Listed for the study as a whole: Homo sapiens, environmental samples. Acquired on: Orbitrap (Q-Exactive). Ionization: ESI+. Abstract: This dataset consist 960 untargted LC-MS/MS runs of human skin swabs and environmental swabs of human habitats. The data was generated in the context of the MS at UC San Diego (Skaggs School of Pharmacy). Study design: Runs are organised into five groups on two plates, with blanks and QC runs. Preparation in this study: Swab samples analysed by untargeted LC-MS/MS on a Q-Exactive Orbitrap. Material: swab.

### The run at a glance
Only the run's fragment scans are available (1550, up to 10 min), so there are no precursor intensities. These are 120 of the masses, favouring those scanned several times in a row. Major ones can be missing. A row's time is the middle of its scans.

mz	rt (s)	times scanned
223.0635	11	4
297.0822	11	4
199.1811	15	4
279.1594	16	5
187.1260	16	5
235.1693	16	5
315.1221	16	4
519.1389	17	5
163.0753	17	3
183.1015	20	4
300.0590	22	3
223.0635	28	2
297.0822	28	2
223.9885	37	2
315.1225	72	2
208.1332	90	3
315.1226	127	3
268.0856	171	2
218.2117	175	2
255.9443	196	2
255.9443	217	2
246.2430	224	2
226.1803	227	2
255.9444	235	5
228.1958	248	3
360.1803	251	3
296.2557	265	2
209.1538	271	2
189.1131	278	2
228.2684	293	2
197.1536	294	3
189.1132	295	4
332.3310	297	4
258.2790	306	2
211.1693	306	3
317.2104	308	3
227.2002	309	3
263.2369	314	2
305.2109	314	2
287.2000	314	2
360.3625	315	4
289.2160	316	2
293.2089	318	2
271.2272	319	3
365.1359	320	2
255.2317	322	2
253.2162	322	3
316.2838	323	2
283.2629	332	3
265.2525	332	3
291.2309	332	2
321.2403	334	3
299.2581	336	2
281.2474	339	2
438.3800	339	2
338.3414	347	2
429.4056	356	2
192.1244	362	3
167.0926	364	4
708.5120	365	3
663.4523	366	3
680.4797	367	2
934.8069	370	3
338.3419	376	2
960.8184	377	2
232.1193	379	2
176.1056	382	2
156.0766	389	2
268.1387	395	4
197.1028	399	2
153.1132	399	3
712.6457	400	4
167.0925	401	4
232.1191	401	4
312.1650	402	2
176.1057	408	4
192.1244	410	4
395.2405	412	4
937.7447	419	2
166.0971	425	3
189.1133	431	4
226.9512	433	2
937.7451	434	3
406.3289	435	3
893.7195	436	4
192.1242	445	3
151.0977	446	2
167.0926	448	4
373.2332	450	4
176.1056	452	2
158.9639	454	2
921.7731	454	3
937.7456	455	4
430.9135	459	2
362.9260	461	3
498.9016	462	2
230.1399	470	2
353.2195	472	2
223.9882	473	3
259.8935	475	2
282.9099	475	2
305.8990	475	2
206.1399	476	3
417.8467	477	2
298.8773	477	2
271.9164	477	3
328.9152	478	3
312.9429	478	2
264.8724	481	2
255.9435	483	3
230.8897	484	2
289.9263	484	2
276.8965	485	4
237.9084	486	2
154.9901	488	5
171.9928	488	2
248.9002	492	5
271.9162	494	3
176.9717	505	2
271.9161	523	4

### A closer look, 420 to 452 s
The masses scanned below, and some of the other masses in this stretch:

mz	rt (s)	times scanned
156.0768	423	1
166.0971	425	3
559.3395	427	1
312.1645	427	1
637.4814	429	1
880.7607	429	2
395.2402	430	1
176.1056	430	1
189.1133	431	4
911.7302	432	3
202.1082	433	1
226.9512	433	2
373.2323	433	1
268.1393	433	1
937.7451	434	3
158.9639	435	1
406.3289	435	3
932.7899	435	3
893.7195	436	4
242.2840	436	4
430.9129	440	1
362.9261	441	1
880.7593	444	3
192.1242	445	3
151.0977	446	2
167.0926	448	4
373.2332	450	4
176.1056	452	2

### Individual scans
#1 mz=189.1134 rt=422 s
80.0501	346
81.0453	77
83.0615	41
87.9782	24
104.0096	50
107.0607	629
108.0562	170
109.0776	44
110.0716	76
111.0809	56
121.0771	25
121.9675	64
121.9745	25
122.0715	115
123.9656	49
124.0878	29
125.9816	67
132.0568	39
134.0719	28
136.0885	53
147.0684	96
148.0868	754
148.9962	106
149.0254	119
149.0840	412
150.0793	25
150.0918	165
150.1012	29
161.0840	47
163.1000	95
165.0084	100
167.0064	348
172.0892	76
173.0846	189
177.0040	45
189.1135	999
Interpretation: Ion formula probably C10H13N4+.
Fragment ions:
- 80.0501 C5H6N+
- 81.0453 C4H5N2+
- 83.0615 C4H7N2+
- 107.0607 C6H7N2+ (loss of C4H6N2)
- 108.0562 C5H6N3+ (loss of C5H7N)
- 110.0716 C5H8N3+ (loss of C5H5N)
- 122.0715 C6H8N3+ (loss of C4H5N)
- 132.0568 C7H6N3+ (loss of C3H7N)
- 148.0868 C8H10N3+ (loss of C2H3N)
- 189.1135 precursor

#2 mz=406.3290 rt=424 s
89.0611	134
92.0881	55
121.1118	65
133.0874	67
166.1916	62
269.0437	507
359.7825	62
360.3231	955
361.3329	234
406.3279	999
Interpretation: Ion formula probably C23H45NNaO3+. A better scan would help confirm this.
Fragment ions:
- 360.3231 C22H43NNaO+ (loss of CH2O2)
- 406.3279 precursor

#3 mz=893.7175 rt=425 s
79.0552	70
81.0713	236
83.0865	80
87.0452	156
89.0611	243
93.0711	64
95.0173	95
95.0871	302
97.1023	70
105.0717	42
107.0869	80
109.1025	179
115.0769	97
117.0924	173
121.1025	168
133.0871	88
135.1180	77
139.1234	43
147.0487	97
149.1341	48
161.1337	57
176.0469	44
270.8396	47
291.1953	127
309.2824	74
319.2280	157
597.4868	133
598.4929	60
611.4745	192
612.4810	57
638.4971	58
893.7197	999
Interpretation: By mass alone: 161.1337 C12H17+, 139.1234 C8H15N2+, 135.1180 C10H15+, 133.0871 C6H13O3+, 83.0865 C6H11+, 79.0552 C6H7+. No formula scored well. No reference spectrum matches.

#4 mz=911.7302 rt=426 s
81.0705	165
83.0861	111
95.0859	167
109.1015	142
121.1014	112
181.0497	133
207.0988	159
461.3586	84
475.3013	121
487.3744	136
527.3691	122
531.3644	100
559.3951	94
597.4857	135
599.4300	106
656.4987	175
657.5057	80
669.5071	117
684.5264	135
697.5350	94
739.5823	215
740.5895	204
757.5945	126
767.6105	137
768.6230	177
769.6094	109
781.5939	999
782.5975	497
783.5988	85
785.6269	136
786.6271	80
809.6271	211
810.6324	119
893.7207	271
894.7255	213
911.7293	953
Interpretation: Ion formula probably C55H100NaO8+.
Fragment ions:
- 81.0705 C6H9+
- 83.0861 C6H11+
- 95.0859 C7H11+
- 109.1015 C8H13+
- 121.1014 C9H13+
- 181.0497 C9H9O4+
- 207.0988 C10H16NaO3+
- 597.4857 C37H66NaO4+
- 599.4300 C35H60NaO6+
- 656.4987 C39H69NaO6+•
- 657.5057 C39H70NaO6+
- 669.5071 C40H70NaO6+
- 757.5945 C45H82NaO7+
- 768.6230 C47H85NaO6+•
- 781.5939 C47H82NaO7+
- 785.6269 C47H86NaO7+
- 809.6271 C49H86NaO7+
- 893.7207 C55H98NaO7+ (loss of H2O)
- 911.7293 precursor

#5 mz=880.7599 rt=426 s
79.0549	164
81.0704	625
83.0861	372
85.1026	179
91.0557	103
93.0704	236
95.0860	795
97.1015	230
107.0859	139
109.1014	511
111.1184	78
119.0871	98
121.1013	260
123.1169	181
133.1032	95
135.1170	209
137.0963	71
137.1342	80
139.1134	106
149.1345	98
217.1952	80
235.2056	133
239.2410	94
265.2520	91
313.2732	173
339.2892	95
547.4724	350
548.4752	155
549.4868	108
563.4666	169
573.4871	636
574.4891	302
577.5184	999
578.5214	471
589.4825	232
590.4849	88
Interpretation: C53H102NO8+; most likely C53H98O8 as [M+NH4]+. No structure assigned.
Fragment ions:
- 79.0549 C6H7+
- 81.0704 C6H9+
- 83.0861 C6H11+
- 93.0704 C7H9+
- 95.0860 C7H11+
- 97.1015 C7H13+
- 107.0859 C8H11+
- 109.1014 C8H13+
- 121.1013 C9H13+
- 123.1169 C9H15+
- 135.1170 C10H15+
- 137.0963 C9H13O+
- 217.1952 C16H25+
- 235.2056 C16H27O+
- 313.2732 C19H37O3+
- 339.2892 C21H39O3+
- 547.4724 C35H63O4+
- 549.4868 C35H65O4+
- 563.4666 C35H63O5+
- 577.5184 C37H69O4+

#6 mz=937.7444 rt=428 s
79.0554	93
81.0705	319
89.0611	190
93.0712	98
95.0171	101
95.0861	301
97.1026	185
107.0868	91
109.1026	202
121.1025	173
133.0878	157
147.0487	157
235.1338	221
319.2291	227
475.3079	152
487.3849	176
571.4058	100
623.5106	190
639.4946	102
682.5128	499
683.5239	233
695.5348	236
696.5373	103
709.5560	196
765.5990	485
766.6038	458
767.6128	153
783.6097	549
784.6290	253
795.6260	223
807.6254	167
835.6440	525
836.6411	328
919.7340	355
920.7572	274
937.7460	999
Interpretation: Ion formula C57H102NaO8+; adduct and structure open. A better scan would help confirm this.

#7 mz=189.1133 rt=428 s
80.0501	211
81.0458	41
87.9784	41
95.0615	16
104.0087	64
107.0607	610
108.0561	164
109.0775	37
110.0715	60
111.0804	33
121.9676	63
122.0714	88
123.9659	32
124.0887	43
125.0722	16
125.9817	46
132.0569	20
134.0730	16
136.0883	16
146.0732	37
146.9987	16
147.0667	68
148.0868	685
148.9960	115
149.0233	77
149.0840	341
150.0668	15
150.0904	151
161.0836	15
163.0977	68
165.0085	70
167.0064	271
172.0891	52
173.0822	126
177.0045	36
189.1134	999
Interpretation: Ion formula probably C10H13N4+.
Fragment ions:
- 80.0501 C5H6N+
- 81.0458 C4H5N2+
- 107.0607 C6H7N2+ (loss of C4H6N2)
- 108.0561 C5H6N3+ (loss of C5H7N)
- 110.0715 C5H8N3+ (loss of C5H5N)
- 122.0714 C6H8N3+ (loss of C4H5N)
- 147.0667 C7H7N4+ (loss of C3H6)
- 148.0868 C8H10N3+ (loss of C2H3N)
- 150.0904 C7H10N4+•
- 163.0977 C8H11N4+ (loss of C2H2)
- 173.0822 C9H9N4+ (loss of CH4)
- 189.1134 precursor

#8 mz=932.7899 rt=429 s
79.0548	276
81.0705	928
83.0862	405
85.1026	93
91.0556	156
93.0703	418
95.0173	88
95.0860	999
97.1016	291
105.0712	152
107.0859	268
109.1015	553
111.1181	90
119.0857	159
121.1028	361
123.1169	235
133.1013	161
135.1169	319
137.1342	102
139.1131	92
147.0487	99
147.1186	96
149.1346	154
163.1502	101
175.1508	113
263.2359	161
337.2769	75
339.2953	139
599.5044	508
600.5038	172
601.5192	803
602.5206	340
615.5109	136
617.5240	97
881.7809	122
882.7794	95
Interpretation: Ion formula probably C57H106NO8+.
Fragment ions:
- 79.0548 C6H7+
- 81.0705 C6H9+
- 83.0862 C6H11+
- 93.0703 C7H9+
- 95.0860 C7H11+
- 97.1016 C7H13+
- 107.0859 C8H11+
- 109.1015 C8H13+
- 111.1181 C8H15+
- 119.0857 C9H11+
- 123.1169 C9H15+
- 133.1013 C10H13+
- 135.1169 C10H15+
- 139.1131 C9H15O+
- 599.5044 C39H67O4+
- 601.5192 C39H69O4+
- 882.7794 C53H104NO8+ (loss of C4H2)

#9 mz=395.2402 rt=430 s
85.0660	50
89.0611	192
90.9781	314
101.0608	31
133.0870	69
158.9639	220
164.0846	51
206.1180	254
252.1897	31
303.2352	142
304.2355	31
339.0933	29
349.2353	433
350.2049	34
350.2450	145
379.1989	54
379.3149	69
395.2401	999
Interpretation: Ion formula probably C20H36NaO6+. A better scan would help confirm this.

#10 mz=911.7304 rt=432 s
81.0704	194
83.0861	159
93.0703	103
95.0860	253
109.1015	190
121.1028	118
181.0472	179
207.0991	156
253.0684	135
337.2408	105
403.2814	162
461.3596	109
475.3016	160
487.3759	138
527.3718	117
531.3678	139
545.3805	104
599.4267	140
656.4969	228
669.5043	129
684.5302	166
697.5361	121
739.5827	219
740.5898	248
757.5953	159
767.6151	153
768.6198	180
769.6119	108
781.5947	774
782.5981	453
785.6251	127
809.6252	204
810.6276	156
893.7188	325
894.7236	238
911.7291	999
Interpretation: Ion formula probably C55H100NaO8+.
Fragment ions:
- 81.0704 C6H9+
- 83.0861 C6H11+
- 93.0703 C7H9+
- 95.0860 C7H11+
- 109.1015 C8H13+
- 181.0472 C7H10NaO4+
- 207.0991 C10H16NaO3+
- 253.0684 C10H14NaO6+
- 403.2814 C23H40NaO4+
- 461.3596 C27H50NaO4+
- 487.3759 C29H52NaO4+
- 527.3718 C31H52NaO5+
- 545.3805 C31H54NaO6+
- 684.5302 C41H73NaO6+•
- 757.5953 C45H82NaO7+
- 767.6151 C47H84NaO6+
- 781.5947 C47H82NaO7+
- 785.6251 C47H86NaO7+
- 809.6252 C49H86NaO7+
- 893.7188 C55H98NaO7+ (loss of H2O)
- 911.7291 precursor

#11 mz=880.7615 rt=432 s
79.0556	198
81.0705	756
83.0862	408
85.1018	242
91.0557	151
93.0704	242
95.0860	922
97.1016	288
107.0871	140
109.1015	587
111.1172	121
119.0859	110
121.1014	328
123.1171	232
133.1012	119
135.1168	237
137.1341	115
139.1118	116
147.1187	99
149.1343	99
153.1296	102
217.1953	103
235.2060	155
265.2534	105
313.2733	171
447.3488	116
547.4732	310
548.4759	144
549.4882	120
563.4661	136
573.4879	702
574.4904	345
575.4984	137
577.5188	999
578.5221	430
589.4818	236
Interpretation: C53H102NO8+; most likely C53H98O8 as [M+NH4]+. No structure assigned.
Fragment ions:
- 81.0705 C6H9+
- 83.0862 C6H11+
- 85.1018 C6H13+
- 93.0704 C7H9+
- 95.0860 C7H11+
- 97.1016 C7H13+
- 109.1015 C8H13+
- 111.1172 C8H15+
- 119.0859 C9H11+
- 121.1014 C9H13+
- 123.1171 C9H15+
- 133.1012 C10H13+
- 135.1168 C10H15+
- 139.1118 C9H15O+
- 217.1953 C16H25+
- 235.2060 C16H27O+
- 265.2534 C18H33O+
- 313.2733 C19H37O3+
- 447.3488 C28H47O4+
- 547.4732 C35H63O4+
- 549.4882 C35H65O4+
- 563.4661 C35H63O5+
- 577.5188 C37H69O4+

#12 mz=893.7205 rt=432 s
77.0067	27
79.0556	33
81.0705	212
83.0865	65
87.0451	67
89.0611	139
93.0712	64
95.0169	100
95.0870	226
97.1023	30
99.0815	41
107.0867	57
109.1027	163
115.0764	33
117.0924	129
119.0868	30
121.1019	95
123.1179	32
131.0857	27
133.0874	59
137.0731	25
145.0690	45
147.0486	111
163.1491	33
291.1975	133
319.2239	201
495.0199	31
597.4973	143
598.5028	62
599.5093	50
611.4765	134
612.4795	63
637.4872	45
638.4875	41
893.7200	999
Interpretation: Ion formula probably C55H98NaO7+. The call may need more than this one scan.

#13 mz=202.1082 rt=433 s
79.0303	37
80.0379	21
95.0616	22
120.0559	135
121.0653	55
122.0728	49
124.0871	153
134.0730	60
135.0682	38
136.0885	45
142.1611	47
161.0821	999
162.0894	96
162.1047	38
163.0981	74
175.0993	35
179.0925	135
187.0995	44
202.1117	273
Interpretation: Ion formula C10H12N5+; adduct and structure open. A better scan would help confirm this.
Fragment ions:
- 120.0559 C6H6N3+ (loss of C4H6N2)
- 124.0871 C6H10N3+ (loss of C4H2N2)
- 161.0821 C8H9N4+ (loss of C2H3N)
- 163.0981 C8H11N4+ (loss of C2HN)
- 202.1117 precursor

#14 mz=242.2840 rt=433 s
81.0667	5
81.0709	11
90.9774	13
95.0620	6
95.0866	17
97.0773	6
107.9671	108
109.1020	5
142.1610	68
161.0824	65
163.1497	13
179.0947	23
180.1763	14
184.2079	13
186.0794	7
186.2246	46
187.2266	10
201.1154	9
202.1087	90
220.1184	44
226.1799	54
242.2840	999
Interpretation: Ion formula C16H36N+; adduct and structure open.

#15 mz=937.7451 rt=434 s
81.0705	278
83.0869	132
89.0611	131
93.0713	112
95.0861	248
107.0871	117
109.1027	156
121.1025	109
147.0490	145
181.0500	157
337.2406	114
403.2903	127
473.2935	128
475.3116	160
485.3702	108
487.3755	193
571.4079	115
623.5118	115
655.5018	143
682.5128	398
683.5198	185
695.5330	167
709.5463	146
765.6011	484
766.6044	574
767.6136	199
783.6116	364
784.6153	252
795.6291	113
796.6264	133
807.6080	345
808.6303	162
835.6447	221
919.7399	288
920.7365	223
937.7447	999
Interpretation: Ion formula C57H102NaO8+; adduct and structure open. A better scan would help confirm this.

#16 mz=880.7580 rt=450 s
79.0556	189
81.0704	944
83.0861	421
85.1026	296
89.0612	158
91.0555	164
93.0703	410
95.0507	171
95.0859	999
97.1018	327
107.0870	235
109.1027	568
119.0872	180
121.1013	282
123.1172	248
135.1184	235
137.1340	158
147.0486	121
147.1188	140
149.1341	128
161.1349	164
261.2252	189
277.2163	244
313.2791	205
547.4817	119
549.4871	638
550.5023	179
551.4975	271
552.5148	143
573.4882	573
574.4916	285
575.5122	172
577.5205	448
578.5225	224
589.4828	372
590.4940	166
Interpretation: C53H102NO8+; most likely C53H98O8 as [M+NH4]+. No structure assigned.
Fragment ions:
- 81.0704 C6H9+
- 83.0861 C6H11+
- 91.0555 C7H7+
- 93.0703 C7H9+
- 95.0859 C7H11+
- 97.1018 C7H13+
- 121.1013 C9H13+
- 123.1172 C9H15+
- 277.2163 C18H29O2+
- 549.4871 C35H65O4+
- 577.5205 C37H69O4+
- 590.4940 C37H66O5+•

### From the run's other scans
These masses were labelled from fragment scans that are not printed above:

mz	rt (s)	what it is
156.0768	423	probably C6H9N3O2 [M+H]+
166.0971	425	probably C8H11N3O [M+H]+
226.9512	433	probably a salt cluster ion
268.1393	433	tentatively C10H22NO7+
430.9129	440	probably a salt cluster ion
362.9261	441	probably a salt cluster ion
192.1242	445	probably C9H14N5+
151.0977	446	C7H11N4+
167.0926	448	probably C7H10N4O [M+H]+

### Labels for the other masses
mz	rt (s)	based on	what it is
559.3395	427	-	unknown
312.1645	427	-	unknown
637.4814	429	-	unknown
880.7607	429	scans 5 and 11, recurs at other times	probably C53H98O8 [M+NH4]+ (perhaps background, or a peak's tail)
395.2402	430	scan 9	tentatively C20H36NaO6+
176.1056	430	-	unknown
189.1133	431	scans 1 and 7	tentatively C10H13N4+
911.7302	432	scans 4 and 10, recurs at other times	tentatively C55H100NaO8+ (perhaps background, or a peak's tail)
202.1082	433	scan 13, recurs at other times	probably C10H12N5+ (perhaps background, or a peak's tail)
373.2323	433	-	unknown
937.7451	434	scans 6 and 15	probably C57H102NaO8+
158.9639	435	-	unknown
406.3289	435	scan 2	tentatively C23H45NNaO3+
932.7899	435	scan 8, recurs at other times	tentatively C57H106NO8+ (perhaps background, or a peak's tail)
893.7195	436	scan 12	tentatively C55H98NaO7+
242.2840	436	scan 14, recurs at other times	probably C16H36N+ (perhaps background, or a peak's tail)
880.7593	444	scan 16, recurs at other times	probably C53H98O8 [M+NH4]+ (perhaps background, or a peak's tail)
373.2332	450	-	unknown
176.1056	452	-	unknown